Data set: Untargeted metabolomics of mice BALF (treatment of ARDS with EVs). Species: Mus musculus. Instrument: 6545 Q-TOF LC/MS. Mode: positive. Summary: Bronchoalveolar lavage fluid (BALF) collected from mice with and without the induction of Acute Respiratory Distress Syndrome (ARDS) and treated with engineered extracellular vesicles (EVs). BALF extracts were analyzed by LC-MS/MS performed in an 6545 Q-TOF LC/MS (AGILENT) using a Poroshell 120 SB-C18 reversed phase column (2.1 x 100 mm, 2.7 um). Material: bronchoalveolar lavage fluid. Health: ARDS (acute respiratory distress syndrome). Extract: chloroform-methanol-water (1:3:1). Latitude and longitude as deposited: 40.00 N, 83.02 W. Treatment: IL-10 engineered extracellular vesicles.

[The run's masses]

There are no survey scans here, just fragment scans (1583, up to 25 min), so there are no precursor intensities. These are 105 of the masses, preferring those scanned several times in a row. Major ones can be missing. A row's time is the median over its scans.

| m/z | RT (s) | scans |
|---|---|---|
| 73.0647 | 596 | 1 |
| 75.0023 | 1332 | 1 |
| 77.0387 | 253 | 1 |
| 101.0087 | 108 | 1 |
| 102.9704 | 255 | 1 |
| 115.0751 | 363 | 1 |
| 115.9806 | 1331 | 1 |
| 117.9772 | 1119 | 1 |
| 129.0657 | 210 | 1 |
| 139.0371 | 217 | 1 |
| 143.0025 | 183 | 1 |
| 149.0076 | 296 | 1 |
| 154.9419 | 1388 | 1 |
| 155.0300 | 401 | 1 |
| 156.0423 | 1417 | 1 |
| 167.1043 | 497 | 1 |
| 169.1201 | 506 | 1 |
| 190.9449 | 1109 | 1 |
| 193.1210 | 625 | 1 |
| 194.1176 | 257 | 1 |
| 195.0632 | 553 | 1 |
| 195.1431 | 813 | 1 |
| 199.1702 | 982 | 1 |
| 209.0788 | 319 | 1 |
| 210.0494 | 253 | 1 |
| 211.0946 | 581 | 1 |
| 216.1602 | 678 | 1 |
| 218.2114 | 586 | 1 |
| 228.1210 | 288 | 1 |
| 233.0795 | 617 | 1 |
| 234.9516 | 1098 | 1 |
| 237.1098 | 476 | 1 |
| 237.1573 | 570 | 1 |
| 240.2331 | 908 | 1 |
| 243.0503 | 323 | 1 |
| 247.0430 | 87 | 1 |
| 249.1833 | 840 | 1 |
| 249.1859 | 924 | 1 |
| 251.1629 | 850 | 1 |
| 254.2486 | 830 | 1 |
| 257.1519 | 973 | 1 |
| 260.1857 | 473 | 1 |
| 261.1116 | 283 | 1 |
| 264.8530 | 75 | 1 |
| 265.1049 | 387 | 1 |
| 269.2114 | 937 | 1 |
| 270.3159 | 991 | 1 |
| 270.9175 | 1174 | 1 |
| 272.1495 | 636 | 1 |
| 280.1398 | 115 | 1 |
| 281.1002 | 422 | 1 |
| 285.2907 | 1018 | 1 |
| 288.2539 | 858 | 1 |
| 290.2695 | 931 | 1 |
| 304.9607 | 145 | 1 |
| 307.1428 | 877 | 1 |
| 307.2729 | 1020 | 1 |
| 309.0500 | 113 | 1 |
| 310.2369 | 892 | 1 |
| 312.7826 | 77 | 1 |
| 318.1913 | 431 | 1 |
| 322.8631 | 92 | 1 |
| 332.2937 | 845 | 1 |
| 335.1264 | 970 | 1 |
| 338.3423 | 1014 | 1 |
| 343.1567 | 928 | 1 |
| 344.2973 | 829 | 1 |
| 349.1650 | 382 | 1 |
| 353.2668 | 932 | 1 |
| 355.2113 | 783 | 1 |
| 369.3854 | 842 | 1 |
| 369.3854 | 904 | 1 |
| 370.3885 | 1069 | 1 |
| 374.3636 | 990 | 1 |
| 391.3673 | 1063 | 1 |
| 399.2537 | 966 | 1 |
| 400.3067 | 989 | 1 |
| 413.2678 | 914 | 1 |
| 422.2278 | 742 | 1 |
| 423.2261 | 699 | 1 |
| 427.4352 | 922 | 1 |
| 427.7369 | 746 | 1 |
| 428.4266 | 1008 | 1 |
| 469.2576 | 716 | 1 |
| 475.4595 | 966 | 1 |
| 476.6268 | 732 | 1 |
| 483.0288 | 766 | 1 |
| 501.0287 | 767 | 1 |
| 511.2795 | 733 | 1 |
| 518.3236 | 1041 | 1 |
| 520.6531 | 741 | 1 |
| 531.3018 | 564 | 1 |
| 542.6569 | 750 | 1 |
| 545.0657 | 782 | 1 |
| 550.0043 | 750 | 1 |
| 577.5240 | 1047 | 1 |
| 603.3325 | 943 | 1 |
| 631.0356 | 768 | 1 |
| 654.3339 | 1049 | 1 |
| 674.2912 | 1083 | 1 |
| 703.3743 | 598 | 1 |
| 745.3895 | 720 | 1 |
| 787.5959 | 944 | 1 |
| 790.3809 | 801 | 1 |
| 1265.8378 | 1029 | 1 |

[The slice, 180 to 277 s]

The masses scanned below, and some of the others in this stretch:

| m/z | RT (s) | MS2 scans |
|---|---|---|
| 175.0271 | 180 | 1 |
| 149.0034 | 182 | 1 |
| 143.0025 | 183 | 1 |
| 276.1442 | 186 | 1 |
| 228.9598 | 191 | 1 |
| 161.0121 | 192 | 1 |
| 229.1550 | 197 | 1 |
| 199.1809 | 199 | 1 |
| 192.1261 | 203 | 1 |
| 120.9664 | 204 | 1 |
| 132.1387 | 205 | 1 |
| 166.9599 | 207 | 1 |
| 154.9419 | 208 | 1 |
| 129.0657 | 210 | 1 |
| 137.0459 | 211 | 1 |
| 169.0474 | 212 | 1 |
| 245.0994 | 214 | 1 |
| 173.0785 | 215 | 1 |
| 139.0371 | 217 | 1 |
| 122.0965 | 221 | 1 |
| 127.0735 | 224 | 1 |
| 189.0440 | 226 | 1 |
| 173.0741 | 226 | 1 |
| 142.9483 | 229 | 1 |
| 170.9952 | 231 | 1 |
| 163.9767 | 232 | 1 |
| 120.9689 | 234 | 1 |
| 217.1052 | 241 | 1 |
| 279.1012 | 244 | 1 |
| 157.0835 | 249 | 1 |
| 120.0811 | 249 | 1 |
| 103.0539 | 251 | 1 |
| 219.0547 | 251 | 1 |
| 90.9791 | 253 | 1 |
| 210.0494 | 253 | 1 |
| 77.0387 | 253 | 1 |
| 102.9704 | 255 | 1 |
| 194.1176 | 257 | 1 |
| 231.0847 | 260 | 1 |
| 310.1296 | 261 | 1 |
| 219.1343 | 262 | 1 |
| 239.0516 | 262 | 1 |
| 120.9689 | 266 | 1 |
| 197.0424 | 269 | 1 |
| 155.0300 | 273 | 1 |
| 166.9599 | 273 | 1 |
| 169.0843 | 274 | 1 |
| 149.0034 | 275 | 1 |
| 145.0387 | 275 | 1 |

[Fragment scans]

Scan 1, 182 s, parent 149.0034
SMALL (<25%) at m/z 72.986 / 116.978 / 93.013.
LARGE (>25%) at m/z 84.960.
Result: Reads as inorganic or metal-containing ion. Confidence 0.80.

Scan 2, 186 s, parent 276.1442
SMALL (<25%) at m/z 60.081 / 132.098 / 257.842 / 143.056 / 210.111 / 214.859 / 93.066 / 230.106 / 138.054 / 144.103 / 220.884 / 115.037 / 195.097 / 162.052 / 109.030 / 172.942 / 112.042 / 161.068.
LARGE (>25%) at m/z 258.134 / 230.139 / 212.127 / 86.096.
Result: Likely formula C12H21NO6 ([M+H]+, ion C12H22NO6+). Confidence 0.76. Likely class: Carboxylic acids and derivatives.
Fragment ions:
- 60.081 C3H10N+
- 86.096 C5H12N+
- 138.054 C7H8NO2+
- 144.103 C7H14NO2+
- 230.139 C11H20NO4+ loss of CH2O2
- 258.134 C12H20NO5+ loss of H2O

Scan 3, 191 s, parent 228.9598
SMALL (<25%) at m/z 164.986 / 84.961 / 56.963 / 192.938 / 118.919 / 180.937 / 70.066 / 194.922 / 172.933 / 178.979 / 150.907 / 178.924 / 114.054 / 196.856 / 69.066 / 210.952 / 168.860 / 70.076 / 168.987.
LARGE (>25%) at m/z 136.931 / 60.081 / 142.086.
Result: Neutral losses: 2 H2O to 192.938. No confident formula. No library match.

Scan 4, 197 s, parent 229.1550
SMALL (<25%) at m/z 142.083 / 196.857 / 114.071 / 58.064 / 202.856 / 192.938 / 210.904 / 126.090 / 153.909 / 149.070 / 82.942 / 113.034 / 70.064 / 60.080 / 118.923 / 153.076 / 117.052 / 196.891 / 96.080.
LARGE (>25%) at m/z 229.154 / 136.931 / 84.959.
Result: Tentative composition C11H21N2O3+. This spectrum alone may not be enough to confirm it. Some main peaks are unassigned, so the spectrum may be mixed.

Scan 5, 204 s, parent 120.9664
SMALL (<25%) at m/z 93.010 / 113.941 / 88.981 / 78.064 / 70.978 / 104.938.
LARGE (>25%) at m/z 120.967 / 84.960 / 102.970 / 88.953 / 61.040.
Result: Reads as inorganic or metal-containing ion. Confidence 0.80.

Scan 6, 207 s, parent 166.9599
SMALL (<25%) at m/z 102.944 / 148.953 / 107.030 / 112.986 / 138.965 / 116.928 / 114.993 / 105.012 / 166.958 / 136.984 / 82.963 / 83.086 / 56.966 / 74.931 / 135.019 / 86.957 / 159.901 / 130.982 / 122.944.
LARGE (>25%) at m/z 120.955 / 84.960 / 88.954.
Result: Reads as inorganic or metal-containing ion. Confidence 0.80.

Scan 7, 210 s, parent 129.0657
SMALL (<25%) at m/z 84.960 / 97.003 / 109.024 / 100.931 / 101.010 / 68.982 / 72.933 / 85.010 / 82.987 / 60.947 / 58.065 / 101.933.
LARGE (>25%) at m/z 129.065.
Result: Ion formula C5H9N2O2+; adduct and structure open. This scan alone may not settle the call.

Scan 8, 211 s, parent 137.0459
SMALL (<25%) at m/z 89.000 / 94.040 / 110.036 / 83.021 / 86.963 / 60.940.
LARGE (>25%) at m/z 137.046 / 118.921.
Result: Tentative composition C5H5N4O+. This spectrum alone may not be enough to confirm it.

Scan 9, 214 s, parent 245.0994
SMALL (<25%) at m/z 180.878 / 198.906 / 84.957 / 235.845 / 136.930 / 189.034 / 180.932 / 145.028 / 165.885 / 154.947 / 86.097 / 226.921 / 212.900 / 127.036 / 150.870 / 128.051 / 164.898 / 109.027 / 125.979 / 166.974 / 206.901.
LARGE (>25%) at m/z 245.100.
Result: No confident formula. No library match.

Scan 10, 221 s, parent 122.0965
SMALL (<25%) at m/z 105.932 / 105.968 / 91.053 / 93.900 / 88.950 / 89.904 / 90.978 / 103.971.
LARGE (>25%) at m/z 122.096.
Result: Tentative composition C8H12N+.

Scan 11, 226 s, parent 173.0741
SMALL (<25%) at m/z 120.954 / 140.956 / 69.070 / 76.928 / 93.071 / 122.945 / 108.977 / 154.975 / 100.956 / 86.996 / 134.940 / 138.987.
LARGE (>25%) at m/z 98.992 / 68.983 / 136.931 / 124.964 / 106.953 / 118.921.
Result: No confident formula. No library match.

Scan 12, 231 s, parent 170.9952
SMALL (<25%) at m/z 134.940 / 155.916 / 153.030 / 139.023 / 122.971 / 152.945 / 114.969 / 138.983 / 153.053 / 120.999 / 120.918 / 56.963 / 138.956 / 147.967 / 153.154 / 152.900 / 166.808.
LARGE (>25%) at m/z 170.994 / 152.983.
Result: Reads as inorganic or metal-containing ion. This scan alone may not settle the call. Confidence 0.75.

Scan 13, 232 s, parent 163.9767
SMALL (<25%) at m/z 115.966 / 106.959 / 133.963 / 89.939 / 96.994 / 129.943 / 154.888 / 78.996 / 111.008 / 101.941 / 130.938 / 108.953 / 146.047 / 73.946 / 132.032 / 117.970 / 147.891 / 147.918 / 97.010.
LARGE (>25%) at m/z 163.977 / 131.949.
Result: Reads as inorganic or metal-containing ion. This scan alone may not settle the call. Confidence 0.61.

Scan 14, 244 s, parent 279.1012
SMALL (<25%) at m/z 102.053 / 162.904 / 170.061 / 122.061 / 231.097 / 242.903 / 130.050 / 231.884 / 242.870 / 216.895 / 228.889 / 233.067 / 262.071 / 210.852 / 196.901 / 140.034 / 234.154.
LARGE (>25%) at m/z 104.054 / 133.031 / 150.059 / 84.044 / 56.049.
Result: Tentative: gamma-Glutamylmethionine (C10H18N2O5S, [M+H]+), CSCCC(NC(=O)CCC(N)C(=O)O)C(=O)O, or a close isomer.
Fragment ions:
- 56.049 C3H6N+
- 84.044 C4H6NO+
- 104.054 C4H10NS+
- 122.061 C7H8NO+
- 130.050 C5H8NO3+
- 133.031 C5H9O2S+
- 150.059 C5H12NO2S+

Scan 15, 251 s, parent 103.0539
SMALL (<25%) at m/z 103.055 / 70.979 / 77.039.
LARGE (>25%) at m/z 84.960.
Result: Tentative composition C8H7+. Possibly formed in the source. Some main peaks are unassigned, so the spectrum may be mixed.

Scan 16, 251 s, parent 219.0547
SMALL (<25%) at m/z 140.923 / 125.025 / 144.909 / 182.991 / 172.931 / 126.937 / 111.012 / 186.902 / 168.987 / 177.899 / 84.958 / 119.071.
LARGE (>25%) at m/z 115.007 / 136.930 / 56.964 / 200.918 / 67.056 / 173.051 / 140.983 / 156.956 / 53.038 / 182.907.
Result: Reads as calcium adduct ion (CaC7H15O5+). This scan alone may not settle the call. Confidence 0.83.

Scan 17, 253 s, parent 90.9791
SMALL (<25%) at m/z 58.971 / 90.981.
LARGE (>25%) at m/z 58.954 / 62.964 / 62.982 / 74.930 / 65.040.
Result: Reads as inorganic or metal-containing ion. Confidence 0.80.

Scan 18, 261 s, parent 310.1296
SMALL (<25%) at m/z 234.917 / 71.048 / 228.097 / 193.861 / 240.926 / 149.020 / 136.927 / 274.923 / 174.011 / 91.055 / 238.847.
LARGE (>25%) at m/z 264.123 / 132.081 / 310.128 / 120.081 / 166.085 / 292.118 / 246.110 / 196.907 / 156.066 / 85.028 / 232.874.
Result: Ion formula C15H20NO6+; adduct and structure open. Confidence 0.97.
Fragment ions:
- 85.028 C4H5O2+
- 91.055 C7H7+
- 120.081 C8H10N+
- 132.081 C9H10N+
- 156.066 C7H10NO3+
- 264.123 C14H18NO4+ loss of CH2O2
- 292.118 C15H18NO5+ loss of H2O
- 310.128 C15H20NO6+ precursor

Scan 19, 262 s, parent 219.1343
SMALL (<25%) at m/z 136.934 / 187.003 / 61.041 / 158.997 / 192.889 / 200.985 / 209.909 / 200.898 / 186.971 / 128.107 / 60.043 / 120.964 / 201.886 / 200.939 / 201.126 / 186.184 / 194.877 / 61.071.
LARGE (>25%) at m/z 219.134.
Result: Ion formula C9H19N2O4+; adduct and structure open. This scan alone may not settle the call.

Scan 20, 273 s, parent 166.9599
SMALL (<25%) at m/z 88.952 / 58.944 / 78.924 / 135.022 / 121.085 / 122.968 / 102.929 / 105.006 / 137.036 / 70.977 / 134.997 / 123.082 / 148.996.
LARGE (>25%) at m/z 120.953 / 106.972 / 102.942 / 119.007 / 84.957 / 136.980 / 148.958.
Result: Reads as inorganic or metal-containing ion. This scan alone may not settle the call. Confidence 0.68.

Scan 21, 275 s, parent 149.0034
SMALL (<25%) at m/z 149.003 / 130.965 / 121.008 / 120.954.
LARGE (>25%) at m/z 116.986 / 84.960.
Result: Reads as inorganic or metal-containing ion. Confidence 0.80.

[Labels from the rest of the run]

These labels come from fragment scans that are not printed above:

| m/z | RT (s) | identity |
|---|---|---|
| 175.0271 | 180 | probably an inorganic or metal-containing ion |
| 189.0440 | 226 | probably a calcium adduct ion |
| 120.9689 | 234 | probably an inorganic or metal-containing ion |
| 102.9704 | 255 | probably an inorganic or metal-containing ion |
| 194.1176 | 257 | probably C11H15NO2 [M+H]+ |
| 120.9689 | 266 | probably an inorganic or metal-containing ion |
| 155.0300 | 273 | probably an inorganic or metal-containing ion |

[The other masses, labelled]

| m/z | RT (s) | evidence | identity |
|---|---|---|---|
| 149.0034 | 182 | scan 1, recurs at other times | probably an inorganic or metal-containing ion (perhaps background, or a peak's tail) |
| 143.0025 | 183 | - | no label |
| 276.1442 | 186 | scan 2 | probably C12H21NO6 [M+H]+ |
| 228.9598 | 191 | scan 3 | no label |
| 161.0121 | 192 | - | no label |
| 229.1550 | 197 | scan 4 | tentatively C11H21N2O3+ (the spectrum may be mixed) |
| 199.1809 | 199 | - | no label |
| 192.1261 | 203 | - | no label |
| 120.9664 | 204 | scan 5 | probably an inorganic or metal-containing ion |
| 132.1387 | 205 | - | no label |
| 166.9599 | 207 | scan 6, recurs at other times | probably an inorganic or metal-containing ion (perhaps background, or a peak's tail) |
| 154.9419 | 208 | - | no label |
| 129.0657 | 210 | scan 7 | probably C5H9N2O2+ |
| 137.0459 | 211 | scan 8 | tentatively C5H5N4O+ |
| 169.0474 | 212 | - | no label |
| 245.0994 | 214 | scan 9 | no label |
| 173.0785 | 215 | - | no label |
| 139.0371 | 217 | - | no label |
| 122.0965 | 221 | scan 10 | tentatively C8H12N+ |
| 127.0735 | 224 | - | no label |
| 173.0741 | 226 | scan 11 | no label |
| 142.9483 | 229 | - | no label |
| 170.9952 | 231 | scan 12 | probably an inorganic or metal-containing ion |
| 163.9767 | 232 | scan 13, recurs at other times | probably an inorganic or metal-containing ion (perhaps background, or a peak's tail) |
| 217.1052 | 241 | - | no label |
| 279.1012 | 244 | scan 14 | tentatively gamma-Glutamylmethionine or an isomer, C10H18N2O5S [M+H]+ |
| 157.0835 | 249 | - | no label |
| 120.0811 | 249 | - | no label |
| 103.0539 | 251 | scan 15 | tentatively C8H7+ (the spectrum may be mixed) |
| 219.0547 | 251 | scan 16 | probably a calcium adduct ion |
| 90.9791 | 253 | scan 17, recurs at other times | probably an inorganic or metal-containing ion (perhaps background, or a peak's tail) |
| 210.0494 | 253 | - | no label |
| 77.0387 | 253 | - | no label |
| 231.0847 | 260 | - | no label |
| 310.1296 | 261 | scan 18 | C15H20NO6+ |
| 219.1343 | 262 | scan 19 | probably C9H19N2O4+ |
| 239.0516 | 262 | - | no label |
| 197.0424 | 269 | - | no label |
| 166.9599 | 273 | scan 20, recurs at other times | probably an inorganic or metal-containing ion (perhaps background, or a peak's tail) |
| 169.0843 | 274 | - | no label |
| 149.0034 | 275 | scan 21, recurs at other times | probably an inorganic or metal-containing ion (perhaps background, or a peak's tail) |
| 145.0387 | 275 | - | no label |